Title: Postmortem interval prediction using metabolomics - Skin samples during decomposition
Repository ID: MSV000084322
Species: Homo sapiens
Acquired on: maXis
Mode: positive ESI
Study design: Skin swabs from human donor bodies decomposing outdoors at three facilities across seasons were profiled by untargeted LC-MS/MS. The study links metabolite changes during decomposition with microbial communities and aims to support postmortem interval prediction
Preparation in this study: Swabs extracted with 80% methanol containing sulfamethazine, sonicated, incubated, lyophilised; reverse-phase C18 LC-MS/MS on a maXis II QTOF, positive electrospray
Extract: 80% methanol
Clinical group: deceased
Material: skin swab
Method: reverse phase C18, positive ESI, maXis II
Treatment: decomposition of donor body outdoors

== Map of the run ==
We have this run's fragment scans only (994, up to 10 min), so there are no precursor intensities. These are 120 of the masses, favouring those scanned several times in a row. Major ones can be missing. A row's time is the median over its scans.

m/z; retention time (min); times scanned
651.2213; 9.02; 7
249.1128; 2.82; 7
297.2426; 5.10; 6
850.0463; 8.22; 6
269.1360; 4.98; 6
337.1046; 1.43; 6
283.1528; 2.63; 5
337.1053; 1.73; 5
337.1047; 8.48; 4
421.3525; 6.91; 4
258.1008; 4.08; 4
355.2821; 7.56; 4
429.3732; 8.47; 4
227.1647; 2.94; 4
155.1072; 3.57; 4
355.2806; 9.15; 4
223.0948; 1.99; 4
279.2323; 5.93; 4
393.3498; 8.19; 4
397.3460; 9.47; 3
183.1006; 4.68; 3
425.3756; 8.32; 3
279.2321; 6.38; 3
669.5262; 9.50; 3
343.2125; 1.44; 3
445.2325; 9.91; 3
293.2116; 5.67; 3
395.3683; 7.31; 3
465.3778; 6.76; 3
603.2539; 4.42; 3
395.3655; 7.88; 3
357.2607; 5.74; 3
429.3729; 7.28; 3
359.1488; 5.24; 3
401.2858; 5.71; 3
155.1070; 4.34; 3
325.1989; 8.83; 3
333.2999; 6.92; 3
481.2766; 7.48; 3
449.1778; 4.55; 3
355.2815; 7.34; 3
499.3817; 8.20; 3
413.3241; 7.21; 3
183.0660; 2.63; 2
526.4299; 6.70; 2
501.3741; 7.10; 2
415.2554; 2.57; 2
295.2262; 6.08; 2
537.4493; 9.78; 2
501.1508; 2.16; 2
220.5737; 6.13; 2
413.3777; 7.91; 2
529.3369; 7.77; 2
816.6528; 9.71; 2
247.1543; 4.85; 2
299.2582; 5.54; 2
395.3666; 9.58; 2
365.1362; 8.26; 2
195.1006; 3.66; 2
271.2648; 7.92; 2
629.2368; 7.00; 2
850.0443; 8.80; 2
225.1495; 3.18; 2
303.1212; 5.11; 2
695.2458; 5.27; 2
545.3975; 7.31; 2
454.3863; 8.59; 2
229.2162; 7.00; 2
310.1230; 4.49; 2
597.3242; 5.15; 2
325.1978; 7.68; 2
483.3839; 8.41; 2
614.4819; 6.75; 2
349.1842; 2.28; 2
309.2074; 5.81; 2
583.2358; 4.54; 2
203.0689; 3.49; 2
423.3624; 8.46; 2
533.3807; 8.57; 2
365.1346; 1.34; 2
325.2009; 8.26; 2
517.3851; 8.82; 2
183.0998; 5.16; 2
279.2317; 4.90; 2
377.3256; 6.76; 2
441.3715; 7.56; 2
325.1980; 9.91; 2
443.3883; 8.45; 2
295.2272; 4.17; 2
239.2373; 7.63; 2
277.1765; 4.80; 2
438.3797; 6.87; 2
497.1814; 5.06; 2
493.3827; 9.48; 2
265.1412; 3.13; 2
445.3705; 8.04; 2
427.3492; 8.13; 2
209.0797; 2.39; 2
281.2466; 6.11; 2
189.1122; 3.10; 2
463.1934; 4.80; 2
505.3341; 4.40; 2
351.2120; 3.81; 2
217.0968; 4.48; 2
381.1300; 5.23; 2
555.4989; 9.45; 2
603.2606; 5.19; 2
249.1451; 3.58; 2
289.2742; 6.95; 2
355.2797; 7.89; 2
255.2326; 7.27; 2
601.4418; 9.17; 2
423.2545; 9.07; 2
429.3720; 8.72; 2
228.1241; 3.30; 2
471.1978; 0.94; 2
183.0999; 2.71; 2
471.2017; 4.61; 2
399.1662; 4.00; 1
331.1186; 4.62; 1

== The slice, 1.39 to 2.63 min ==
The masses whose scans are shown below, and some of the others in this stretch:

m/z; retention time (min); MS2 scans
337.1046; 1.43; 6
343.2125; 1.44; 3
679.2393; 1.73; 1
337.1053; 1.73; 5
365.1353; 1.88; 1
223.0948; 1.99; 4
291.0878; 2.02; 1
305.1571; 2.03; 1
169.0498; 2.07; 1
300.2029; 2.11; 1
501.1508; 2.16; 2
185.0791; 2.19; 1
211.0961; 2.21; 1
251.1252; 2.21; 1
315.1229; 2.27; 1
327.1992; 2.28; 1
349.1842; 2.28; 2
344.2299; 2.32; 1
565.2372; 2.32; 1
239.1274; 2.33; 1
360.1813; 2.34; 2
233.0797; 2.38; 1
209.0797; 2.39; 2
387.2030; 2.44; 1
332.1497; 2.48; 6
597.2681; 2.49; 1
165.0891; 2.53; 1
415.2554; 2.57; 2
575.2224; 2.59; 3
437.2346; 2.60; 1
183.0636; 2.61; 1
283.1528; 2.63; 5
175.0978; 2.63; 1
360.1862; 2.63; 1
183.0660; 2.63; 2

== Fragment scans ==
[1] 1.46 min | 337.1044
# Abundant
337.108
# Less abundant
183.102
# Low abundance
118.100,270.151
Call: Diethylene glycol dibenzoate, O=C(OCCOCCOC(=O)c1ccccc1)c1ccccc1; C18H18O5, [M+Na]+. No standard was run. (p = 0.91) Likely class: Benzene and substituted derivatives. This ion alone may not settle the call.

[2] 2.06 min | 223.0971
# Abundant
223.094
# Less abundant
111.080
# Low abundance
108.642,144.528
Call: Best ion formula, uncertain: C12H15O4+. This scan alone may not settle the call. (p = 0.70)

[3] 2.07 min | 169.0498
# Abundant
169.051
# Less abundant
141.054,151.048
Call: Precursor loses CO to 141.054. Ion C8H9O4+, likely [M+H]+ of C8H8O4; structure open. This scan alone may not settle the call. (p = 0.79)

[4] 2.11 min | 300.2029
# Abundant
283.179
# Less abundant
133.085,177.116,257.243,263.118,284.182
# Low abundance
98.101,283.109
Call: Precursor loses NH3 to 283.179. Ranked ion formulas (unconfirmed): C18H26N3O+, score 0.59. Top candidate: [M+H]+ of C18H25N3O.

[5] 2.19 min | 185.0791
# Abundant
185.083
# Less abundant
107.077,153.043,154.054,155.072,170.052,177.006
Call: Best ion formula, uncertain: C9H13O4+. This scan alone may not settle the call.

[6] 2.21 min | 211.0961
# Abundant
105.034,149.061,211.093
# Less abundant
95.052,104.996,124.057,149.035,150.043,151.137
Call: Best ion formula, uncertain: C11H15O4+. (p = 0.76).
Possible structures for C11H14O4 [M+H]+ (probability):
- 0.17 2-(2-Hydroxyethoxy)ethyl benzoate, O=C(OCCOCCO)c1ccccc1
- 0.83 none of these

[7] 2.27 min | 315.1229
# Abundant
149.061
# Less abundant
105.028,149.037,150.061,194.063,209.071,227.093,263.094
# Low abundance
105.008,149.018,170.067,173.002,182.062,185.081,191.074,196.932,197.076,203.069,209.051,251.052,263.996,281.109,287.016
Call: Ion C18H19O5+, likely [M+H]+ of C18H18O5; structure open. This scan alone may not settle the call. (p = 0.76).
Possible structures for C18H18O5 [M+H]+ (probability):
- 0.13 Diethylene glycol dibenzoate, O=C(OCCOCCOC(=O)c1ccccc1)c1ccccc1
- 0.87 none of these

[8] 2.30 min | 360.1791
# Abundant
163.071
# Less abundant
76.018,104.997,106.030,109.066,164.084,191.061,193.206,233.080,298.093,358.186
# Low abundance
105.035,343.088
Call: Best ion formula, uncertain: C20H26NO5+. This scan alone may not settle the call. Much of the strong signal is not assigned to this ion.

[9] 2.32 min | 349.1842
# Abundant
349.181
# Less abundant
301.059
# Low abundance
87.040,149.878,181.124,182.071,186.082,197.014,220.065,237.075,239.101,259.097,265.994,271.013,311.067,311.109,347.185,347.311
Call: Best ion formula, uncertain: C14H30NaO8+. This ion alone may not settle the call.

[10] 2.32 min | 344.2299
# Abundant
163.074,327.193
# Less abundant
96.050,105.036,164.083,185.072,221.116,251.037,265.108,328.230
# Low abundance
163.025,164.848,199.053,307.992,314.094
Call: Best ion formula, uncertain: C14H34NO8+. This scan alone may not settle the call. Much of the strong signal is not assigned to this ion.

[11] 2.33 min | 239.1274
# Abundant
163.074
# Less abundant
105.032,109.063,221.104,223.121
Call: Ion C13H19O4+, likely [M+H]+ of C13H18O4; structure open. This scan alone may not settle the call. (p = 0.93)

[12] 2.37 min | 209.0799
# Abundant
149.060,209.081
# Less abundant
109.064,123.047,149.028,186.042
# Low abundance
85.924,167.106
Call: Precursor loses C2H4O2 to 149.060. The ion is C11H13O4+. This scan alone may not settle the call.

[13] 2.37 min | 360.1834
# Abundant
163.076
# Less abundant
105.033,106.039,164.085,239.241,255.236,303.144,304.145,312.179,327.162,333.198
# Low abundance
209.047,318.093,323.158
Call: Tentatively Di(propylene glycol) dibenzoate, CC(COCC(C)OC(=O)c1ccccc1)OC(=O)c1ccccc1 or a related isomer (C20H22O5, [M+NH4]+). This scan alone may not settle the call. (p = 0.56).
Possible structures for C20H22O5 [M+NH4]+ (probability):
- 0.23 Di(propylene glycol) dibenzoate, CC(COCC(C)OC(=O)c1ccccc1)OC(=O)c1ccccc1
- 0.08 2-(2-benzoyloxypropoxy)propyl benzoate, CC(COC(=O)c1ccccc1)OCC(C)OC(=O)c1ccccc1
- 0.07 2-(1-benzoyloxypropan-2-yloxy)propyl benzoate, CC(COC(=O)c1ccccc1)OC(C)COC(=O)c1ccccc1
- 0.06 3-(3-benzoyloxypropoxy)propyl benzoate, O=C(OCCCOCCCOC(=O)c1ccccc1)c1ccccc1
- 0.56 none of these

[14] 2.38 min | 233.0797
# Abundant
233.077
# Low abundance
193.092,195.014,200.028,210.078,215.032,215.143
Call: Best ion formula, uncertain: C11H14NaO4+. This ion alone may not settle the call.

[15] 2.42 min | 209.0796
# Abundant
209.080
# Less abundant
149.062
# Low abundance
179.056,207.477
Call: Best ion formula, uncertain: C11H13O4+. This scan alone may not settle the call.

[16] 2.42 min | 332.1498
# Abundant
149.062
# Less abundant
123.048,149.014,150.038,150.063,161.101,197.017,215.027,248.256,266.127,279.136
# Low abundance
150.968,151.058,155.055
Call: Best ion formula, uncertain: C18H22NO5+. Much of the strong signal is not assigned to this ion.

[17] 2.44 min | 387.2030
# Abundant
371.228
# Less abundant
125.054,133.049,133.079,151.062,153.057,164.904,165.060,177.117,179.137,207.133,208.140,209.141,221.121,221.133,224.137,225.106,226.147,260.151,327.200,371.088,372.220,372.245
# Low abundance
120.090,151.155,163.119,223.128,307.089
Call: Best ion formula, uncertain: C19H31O8+. This scan alone may not settle the call. Much of the strong signal is not assigned to this ion.

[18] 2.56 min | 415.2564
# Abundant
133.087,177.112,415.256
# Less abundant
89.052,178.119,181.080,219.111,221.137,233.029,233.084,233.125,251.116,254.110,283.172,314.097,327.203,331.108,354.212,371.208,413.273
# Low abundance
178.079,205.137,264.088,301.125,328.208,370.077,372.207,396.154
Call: Tentatively Nonaethylene glycol, OCCOCCOCCOCCOCCOCCOCCOCCOCCO (C18H38O10, [M+H]+). (p = 0.63).
Possible structures for C18H38O10 [M+H]+ (probability):
- 0.63 Nonaethylene glycol, OCCOCCOCCOCCOCCOCCOCCOCCOCCO
- 0.37 none of these

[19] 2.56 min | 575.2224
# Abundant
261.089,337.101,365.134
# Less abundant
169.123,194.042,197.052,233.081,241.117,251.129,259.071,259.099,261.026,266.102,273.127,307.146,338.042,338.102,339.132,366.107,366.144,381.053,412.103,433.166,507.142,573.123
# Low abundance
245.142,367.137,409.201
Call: Ion C31H36NaO9+, likely [M+Na]+ of C31H36O9; structure open. This scan alone may not settle the call. (p = 0.74)

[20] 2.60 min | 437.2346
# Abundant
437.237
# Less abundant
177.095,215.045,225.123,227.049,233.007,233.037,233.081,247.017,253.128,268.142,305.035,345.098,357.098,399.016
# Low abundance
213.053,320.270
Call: Comes out with scan 18, and the two masses fit one molecule, C18H38O10, as [M+H]+ there and [M+Na]+ here. So this ion is probably C18H38NaO10+.

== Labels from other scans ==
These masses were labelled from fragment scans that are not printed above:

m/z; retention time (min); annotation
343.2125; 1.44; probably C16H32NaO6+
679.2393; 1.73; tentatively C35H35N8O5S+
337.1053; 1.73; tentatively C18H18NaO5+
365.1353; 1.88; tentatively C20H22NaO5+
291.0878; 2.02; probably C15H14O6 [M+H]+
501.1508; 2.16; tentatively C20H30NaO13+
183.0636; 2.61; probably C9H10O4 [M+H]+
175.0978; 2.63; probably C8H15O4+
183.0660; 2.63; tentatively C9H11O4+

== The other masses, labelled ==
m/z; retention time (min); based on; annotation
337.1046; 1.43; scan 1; likely Diethylene glycol dibenzoate, C18H18O5 [M+Na]+, usually a lab contaminant
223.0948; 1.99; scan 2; tentatively C12H15O4+
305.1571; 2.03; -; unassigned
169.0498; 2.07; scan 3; probably C8H8O4 [M+H]+
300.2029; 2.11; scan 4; unassigned
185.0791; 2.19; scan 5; tentatively C9H13O4+
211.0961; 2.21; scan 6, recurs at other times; tentatively C11H15O4+ (perhaps background, or a peak's tail)
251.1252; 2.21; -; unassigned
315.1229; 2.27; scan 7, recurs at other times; probably C18H18O5 [M+H]+ (perhaps background, or a peak's tail)
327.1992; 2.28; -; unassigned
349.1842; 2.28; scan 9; tentatively C14H30NaO8+
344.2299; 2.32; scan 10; tentatively C14H34NO8+ (the spectrum may be mixed)
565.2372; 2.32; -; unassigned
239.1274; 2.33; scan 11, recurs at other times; probably C13H18O4 [M+H]+ (perhaps background, or a peak's tail)
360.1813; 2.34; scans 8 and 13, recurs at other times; tentatively Di(propylene glycol) dibenzoate or an isomer, C20H22O5 [M+NH4]+, usually a lab contaminant (perhaps background, or a peak's tail)
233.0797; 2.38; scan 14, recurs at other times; tentatively C11H14NaO4+ (perhaps background, or a peak's tail)
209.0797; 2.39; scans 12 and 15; probably C11H13O4+
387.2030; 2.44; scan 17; tentatively C19H31O8+ (the spectrum may be mixed)
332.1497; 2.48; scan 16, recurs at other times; tentatively C18H22NO5+ (the spectrum may be mixed) (perhaps background, or a peak's tail)
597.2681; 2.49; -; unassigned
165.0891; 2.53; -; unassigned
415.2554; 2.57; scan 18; tentatively Nonaethylene glycol, C18H38O10 [M+H]+, usually a lab contaminant
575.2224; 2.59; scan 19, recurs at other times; probably C31H36O9 [M+Na]+ (perhaps background, or a peak's tail)
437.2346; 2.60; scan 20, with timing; probably [M+Na]+ of the molecule that gives 415.2554 (tentatively Nonaethylene glycol), usually a lab contaminant
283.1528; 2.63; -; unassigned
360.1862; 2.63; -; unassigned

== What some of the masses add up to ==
- At 2.57 min, 2 masses probably come from one molecule, tentatively Nonaethylene glycol (C18H38O10), usually a lab contaminant: 415.2554 [M+H]+ and 437.2346 [M+Na]+.